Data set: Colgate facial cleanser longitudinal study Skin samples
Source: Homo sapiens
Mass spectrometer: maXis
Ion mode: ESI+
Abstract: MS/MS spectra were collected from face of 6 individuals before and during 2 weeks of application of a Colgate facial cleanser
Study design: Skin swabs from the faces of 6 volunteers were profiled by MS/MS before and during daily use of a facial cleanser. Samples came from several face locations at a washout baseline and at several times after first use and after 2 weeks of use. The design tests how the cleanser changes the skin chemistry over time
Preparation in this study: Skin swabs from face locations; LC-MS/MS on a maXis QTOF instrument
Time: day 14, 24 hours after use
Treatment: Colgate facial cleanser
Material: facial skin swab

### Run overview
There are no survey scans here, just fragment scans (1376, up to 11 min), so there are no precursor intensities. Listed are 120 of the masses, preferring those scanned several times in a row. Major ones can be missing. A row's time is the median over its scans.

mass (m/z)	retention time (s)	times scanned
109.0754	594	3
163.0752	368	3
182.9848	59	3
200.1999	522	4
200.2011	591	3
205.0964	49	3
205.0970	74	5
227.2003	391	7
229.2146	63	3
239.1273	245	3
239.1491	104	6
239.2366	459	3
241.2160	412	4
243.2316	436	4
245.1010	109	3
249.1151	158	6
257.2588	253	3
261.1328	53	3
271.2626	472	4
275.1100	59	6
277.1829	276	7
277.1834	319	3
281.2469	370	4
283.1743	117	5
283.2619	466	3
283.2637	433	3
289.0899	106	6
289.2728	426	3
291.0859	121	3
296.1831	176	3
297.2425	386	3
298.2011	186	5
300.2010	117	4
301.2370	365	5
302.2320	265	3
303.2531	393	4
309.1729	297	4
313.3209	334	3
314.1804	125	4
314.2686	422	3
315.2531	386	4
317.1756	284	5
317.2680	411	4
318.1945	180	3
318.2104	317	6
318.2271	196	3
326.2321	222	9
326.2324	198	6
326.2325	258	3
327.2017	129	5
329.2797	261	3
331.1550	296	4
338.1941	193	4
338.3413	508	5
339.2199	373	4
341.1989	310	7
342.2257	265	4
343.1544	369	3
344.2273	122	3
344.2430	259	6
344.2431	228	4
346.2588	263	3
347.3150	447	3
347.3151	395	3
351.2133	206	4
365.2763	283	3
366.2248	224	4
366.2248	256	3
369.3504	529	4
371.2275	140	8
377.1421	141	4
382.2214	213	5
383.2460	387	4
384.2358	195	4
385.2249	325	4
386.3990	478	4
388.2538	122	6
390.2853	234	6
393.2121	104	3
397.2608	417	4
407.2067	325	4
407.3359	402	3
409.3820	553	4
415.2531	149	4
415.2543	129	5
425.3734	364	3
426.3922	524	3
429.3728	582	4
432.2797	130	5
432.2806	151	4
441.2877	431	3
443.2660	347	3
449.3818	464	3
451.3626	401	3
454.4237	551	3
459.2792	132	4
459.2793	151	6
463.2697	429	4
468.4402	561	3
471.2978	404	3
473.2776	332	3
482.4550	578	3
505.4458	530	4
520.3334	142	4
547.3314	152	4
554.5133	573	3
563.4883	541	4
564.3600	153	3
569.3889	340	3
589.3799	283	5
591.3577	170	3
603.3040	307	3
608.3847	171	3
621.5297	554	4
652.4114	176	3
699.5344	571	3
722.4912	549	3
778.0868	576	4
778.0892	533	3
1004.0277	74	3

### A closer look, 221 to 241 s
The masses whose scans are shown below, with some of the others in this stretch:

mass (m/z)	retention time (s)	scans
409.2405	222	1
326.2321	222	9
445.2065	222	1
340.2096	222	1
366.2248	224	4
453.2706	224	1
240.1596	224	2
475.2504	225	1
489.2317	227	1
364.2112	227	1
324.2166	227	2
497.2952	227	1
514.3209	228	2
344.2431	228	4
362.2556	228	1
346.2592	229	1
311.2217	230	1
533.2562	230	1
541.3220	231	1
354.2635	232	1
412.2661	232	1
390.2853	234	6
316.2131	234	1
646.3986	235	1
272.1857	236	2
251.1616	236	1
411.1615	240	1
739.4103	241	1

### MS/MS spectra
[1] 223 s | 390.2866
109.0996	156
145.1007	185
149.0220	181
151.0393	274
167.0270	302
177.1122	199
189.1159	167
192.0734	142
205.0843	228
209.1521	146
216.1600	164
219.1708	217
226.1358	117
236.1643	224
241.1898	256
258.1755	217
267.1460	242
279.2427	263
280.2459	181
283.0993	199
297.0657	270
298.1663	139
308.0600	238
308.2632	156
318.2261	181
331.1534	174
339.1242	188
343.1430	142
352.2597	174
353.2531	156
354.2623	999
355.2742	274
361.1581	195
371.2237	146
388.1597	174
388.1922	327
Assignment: Ion formula probably C20H40NO6+. This scan alone may not settle the call.

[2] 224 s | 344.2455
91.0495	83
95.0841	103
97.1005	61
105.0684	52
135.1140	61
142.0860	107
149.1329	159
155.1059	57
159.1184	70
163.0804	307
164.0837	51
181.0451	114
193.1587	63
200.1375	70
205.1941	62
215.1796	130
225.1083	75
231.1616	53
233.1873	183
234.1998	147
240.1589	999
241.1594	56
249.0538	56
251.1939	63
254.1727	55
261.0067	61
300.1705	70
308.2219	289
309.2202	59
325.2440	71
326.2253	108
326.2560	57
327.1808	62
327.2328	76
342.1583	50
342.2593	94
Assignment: Ion formula probably C18H34NO5+. This scan alone may not settle the call.
Peak assignments:
m/z 308.2219 C18H30NO3+
m/z 240.1589 C13H22NO3+
m/z 215.1796 C16H23+
m/z 205.1941 C15H25+
m/z 193.1587 C13H21O+
m/z 159.1184 C12H15+
m/z 155.1059 C9H15O2+
m/z 149.1329 C11H17+
m/z 142.0860 C7H12NO2+
m/z 97.1005 C7H13+

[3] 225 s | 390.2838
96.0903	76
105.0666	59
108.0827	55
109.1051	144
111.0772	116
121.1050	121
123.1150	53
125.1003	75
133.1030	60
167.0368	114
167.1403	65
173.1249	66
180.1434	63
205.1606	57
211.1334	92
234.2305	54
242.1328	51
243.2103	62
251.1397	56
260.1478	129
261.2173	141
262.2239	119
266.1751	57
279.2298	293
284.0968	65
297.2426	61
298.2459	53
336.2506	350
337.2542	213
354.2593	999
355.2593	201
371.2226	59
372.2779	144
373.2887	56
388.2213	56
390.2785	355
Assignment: Ion formula probably C20H40NO6+. This scan alone may not settle the call.

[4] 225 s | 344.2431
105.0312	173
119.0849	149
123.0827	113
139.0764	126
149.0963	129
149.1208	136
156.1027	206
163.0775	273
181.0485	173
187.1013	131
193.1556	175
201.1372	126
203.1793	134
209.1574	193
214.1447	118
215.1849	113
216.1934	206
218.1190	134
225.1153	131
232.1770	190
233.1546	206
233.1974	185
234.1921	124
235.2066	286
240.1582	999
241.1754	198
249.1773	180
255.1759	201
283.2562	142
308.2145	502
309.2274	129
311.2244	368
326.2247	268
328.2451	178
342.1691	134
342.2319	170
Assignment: Ion formula probably C18H34NO5+. This scan alone may not settle the call.

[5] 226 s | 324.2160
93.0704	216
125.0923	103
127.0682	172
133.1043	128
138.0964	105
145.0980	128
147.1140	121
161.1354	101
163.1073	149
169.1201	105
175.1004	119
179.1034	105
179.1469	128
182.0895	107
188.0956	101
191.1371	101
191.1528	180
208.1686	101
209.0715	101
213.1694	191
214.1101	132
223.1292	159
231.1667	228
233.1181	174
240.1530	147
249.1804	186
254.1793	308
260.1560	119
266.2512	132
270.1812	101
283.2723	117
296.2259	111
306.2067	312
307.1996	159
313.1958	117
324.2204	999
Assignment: Ion formula probably C18H30NO4+. Some main peaks are unassigned, so the spectrum may be mixed.

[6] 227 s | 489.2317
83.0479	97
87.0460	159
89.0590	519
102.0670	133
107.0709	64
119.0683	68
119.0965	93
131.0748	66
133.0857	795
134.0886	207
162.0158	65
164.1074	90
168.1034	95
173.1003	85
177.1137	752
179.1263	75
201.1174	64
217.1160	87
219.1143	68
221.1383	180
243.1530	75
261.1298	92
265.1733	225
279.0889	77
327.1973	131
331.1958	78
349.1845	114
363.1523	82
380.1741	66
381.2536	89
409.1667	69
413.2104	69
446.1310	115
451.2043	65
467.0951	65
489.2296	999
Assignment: Ion formula probably C19H33N6O9+. The call may need more than this one scan.
Peak assignments:
m/z 489.2296 precursor
m/z 409.1667 C13H25N6O9+
m/z 363.1523 C13H23N4O8+
m/z 327.1973 C10H27N6O6+
m/z 219.1143 C12H15N2O2+
m/z 168.1034 C9H14NO2+
m/z 164.1074 C10H14NO+
m/z 133.0857 C6H13O3+
m/z 107.0709 C4H11O3+
m/z 102.0670 C3H8N3O+
m/z 89.0590 C4H9O2+
Chance of each structure for C19H32N6O9 [M+H]+:
CCC(C)C(NC(=O)C(CC(N)=O)NC(=O)C(CCC(=O)O)NC(=O)C(N)CC(N)=O)C(=O)O 0.06
CC(C)CC(NC(=O)C(CC(N)=O)NC(=O)C(CCC(=O)O)NC(=O)C(N)CC(N)=O)C(=O)O (in silico) 0.04
other 0.90

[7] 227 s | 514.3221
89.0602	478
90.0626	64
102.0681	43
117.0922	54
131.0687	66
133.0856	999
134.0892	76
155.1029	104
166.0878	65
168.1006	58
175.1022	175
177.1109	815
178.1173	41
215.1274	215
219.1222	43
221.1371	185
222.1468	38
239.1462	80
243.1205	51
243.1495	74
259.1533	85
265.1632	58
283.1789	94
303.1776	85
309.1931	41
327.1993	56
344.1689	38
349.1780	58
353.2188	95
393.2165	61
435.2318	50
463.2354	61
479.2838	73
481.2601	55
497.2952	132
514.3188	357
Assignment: Likely formula C23H44O11 ([M+NH4]+, ion C23H48NO11+).
Peak assignments:
m/z 514.3188 precursor
m/z 497.2952 C23H45O11+
m/z 479.2838 C23H43O10+
m/z 353.2188 C16H33O8+
m/z 327.1993 C14H31O8+
m/z 309.1931 C14H29O7+
m/z 265.1632 C12H25O6+
m/z 259.1533 C13H23O5+
m/z 221.1371 C10H21O5+
m/z 219.1222 C10H19O5+
m/z 215.1274 C11H19O4+
m/z 166.0878 C9H12NO2+
m/z 133.0856 C6H13O3+
m/z 117.0922 C6H13O2+
m/z 89.0602 C4H9O2+
Chance of each structure for C23H44O11 [M+NH4]+:
O=C(O)CCCCCCCC(=O)OCCOCCOCCOCCOCCOCCOCCO (in silico) 0.18
other 0.82

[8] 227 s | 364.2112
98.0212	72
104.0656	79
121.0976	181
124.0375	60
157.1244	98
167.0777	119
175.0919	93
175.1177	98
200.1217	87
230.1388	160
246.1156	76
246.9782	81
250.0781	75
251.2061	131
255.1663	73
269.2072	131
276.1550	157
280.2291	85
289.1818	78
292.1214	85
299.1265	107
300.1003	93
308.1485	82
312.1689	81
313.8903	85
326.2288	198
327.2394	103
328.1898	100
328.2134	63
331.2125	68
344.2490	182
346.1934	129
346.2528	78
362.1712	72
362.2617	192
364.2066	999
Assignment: Neutral losses: 2 H2O to 328.1898, C4H8 to 308.1485, C2H5NO2 to 289.1818.

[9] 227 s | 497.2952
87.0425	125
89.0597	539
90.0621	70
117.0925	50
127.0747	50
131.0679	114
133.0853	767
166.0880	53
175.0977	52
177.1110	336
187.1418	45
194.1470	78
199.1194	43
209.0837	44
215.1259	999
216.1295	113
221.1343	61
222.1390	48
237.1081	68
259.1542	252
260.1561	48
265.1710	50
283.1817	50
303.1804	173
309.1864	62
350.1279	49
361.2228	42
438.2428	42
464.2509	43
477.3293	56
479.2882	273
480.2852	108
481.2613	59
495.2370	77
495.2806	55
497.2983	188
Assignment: Comes out with scan 7, and together they fit one molecule, C23H44O11, as [M+NH4]+ there and [M+H]+ here. The ion is then C23H45O11+.
Peak assignments:
m/z 497.2983 precursor
m/z 481.2613 C22H41O11+
m/z 479.2882 C23H43O10+
m/z 361.2228 C18H33O7+
m/z 303.1804 C15H27O6+
m/z 259.1542 C13H23O5+
m/z 221.1343 C17H17+
m/z 177.1110 C8H17O4+
m/z 175.0977 C8H15O4+
m/z 133.0853 C6H13O3+
m/z 127.0747 C7H11O2+
m/z 117.0925 C6H13O2+
m/z 89.0597 C4H9O2+
Chance of each structure for C23H44O11 [M+H]+:
C#CCOCCOCCOCCOCCOCCOCCOCCOCCOCCOCCO 0.37
CC(=O)OCCOCCOCCOCCOCCOCCOCCOCCC(=O)OC(C)(C)C 0.03
other 0.60

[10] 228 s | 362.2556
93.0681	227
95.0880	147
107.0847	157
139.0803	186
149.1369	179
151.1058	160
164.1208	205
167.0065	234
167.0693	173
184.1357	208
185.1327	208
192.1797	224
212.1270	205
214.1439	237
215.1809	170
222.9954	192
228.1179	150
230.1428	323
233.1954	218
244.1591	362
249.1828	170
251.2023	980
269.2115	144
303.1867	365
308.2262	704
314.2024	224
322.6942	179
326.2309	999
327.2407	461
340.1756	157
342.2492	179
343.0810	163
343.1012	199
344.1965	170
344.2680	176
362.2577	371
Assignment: Ion formula probably C18H36NO6+. This scan alone may not settle the call.

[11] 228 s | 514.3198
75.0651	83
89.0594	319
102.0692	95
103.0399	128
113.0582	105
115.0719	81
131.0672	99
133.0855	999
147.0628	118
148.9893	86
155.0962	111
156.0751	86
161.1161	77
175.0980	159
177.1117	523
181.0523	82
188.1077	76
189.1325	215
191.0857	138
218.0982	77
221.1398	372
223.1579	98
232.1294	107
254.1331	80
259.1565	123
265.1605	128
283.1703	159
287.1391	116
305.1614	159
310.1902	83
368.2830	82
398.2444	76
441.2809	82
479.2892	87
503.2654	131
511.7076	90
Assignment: Ion formula probably C23H48NO11+.
Peak assignments:
m/z 479.2892 C23H43O10+
m/z 368.2830 C21H38NO4+
m/z 265.1605 C19H21O+
m/z 221.1398 C10H21O5+
m/z 218.0982 C16H12N+
m/z 191.0857 C15H11+
m/z 188.1077 C12H14NO+
m/z 177.1117 C8H17O4+
m/z 175.0980 C8H15O4+
m/z 133.0855 C6H13O3+
m/z 103.0399 C4H7O3+
m/z 89.0594 C4H9O2+
Chance of each structure:
C#CCOCCOCCOCCOCCOCCOCCOCCOCCOCCOCCO as [M+NH4]+ 0.29
CC(C)(C)OC(=O)NCCOCCOCCOCCOCCOCCOCCOCCOCCO as [M+H]+ 0.05
other 0.66

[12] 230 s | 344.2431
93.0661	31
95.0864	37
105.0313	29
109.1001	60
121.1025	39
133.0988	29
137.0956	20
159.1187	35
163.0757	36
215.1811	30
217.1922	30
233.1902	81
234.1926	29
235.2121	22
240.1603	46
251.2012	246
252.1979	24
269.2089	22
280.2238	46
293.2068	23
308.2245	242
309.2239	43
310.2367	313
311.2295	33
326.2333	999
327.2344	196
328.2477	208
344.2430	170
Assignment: Likely formula C18H33NO5 ([M+H]+, ion C18H34NO5+).
Peak assignments:
m/z 344.2430 precursor
m/z 326.2333 C18H32NO4+
m/z 308.2245 C18H30NO3+
m/z 251.2012 C16H27O2+
m/z 240.1603 C13H22NO3+
m/z 233.1902 C16H25O+
m/z 109.1001 C8H13+
Chance of each structure for C18H33NO5 [M+H]+:
16-(carboxymethylamino)-16-oxohexadecanoic acid, O=C(O)CCCCCCCCCCCCCCC(=O)NCC(=O)O (in silico) 0.09
O=C(O)CNC(=O)CCCCCCCCC(=O)CCCCCCO (in silico) 0.05
other 0.86

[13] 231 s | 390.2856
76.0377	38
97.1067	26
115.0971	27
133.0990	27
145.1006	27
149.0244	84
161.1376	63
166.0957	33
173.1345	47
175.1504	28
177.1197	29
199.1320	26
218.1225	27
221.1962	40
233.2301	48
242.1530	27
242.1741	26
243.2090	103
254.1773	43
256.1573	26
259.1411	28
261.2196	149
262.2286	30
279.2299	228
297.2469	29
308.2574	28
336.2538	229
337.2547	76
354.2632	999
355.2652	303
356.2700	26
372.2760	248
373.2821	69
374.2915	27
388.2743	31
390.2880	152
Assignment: Ion formula probably C20H40NO6+. This scan alone may not settle the call.
Peak assignments:
m/z 390.2880 precursor
m/z 372.2760 C20H38NO5+
m/z 354.2632 C20H36NO4+
m/z 336.2538 C20H34NO3+
m/z 261.2196 C18H29O+
m/z 149.0244 C8H5O3+
Chance of each structure for C20H39NO6 [M+H]+:
sphingofungin B, CCCCCCC(O)CCCCCCC=CC(O)C(O)C(O)C(N)C(=O)O 0.10
other 0.90

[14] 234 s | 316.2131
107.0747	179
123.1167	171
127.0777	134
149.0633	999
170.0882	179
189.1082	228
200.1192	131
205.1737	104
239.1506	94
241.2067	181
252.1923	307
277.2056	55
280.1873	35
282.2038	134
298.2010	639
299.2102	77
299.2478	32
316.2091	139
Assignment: The ion is C16H30NO5+. This scan alone may not settle the call. Some main peaks are unassigned, so the spectrum may be mixed.

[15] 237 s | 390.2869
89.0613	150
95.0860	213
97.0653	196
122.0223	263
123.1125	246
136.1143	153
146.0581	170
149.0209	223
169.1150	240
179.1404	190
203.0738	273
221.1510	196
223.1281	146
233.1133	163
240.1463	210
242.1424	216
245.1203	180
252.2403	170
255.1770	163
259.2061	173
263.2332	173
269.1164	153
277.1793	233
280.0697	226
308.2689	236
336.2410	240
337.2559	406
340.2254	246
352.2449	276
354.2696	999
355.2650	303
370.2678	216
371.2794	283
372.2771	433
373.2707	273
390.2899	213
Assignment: Ion formula probably C20H40NO6+. This scan alone may not settle the call.

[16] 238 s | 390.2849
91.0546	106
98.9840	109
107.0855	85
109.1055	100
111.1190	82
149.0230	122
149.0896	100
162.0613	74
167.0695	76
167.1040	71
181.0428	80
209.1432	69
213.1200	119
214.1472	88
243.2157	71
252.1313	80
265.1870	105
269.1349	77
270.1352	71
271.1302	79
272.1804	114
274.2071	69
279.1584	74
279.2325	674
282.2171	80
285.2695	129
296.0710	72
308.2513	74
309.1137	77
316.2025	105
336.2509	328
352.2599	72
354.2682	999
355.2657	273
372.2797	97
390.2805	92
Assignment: Ion formula probably C20H40NO6+. This scan alone may not settle the call.

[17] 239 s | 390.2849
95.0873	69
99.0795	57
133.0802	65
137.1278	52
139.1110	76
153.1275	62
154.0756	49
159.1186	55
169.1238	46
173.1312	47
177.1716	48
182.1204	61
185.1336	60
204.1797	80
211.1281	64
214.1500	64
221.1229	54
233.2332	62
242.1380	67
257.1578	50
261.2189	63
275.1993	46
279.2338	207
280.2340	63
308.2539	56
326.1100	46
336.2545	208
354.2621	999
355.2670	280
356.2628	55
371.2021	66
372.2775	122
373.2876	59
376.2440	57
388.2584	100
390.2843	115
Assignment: Ion formula probably C20H40NO6+.
Peak assignments:
m/z 390.2843 precursor
m/z 372.2775 C20H38NO5+
m/z 354.2621 C20H36NO4+
m/z 336.2545 C20H34NO3+
m/z 279.2338 C18H31O2+
m/z 275.1993 C18H27O2+
m/z 185.1336 C14H17+
m/z 169.1238 C10H17O2+
m/z 153.1275 C10H17O+
m/z 139.1110 C9H15O+
m/z 99.0795 C6H11O+

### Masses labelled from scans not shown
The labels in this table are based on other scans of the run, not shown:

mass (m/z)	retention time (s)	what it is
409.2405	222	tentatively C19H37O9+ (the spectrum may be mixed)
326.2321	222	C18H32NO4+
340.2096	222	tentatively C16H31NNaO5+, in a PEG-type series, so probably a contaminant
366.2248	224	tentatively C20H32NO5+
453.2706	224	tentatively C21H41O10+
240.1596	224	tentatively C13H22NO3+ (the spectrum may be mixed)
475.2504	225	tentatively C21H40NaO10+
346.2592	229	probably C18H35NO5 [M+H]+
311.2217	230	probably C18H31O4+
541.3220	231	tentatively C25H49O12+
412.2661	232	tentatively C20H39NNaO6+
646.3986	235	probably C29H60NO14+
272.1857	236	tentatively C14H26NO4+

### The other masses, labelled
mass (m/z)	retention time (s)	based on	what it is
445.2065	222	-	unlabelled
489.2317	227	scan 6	tentatively C19H33N6O9+
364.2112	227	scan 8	unlabelled
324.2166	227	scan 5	tentatively C18H30NO4+ (the spectrum may be mixed)
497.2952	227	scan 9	probably C23H44O11 [M+H]+
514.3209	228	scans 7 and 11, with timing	probably [M+NH4]+ of the molecule that gives 497.2952 (C23H44O11)
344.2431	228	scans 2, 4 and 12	probably C18H33NO5 [M+H]+
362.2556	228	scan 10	tentatively C18H36NO6+
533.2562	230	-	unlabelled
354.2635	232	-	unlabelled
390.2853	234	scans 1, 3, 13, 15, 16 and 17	tentatively C20H40NO6+
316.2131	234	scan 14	probably C16H30NO5+ (the spectrum may be mixed)
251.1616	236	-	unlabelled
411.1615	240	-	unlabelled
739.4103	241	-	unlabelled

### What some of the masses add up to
- At 227 s, 2 masses probably come from one molecule, C23H44O11: 497.2952 [M+H]+ and 514.3209 [M+NH4]+.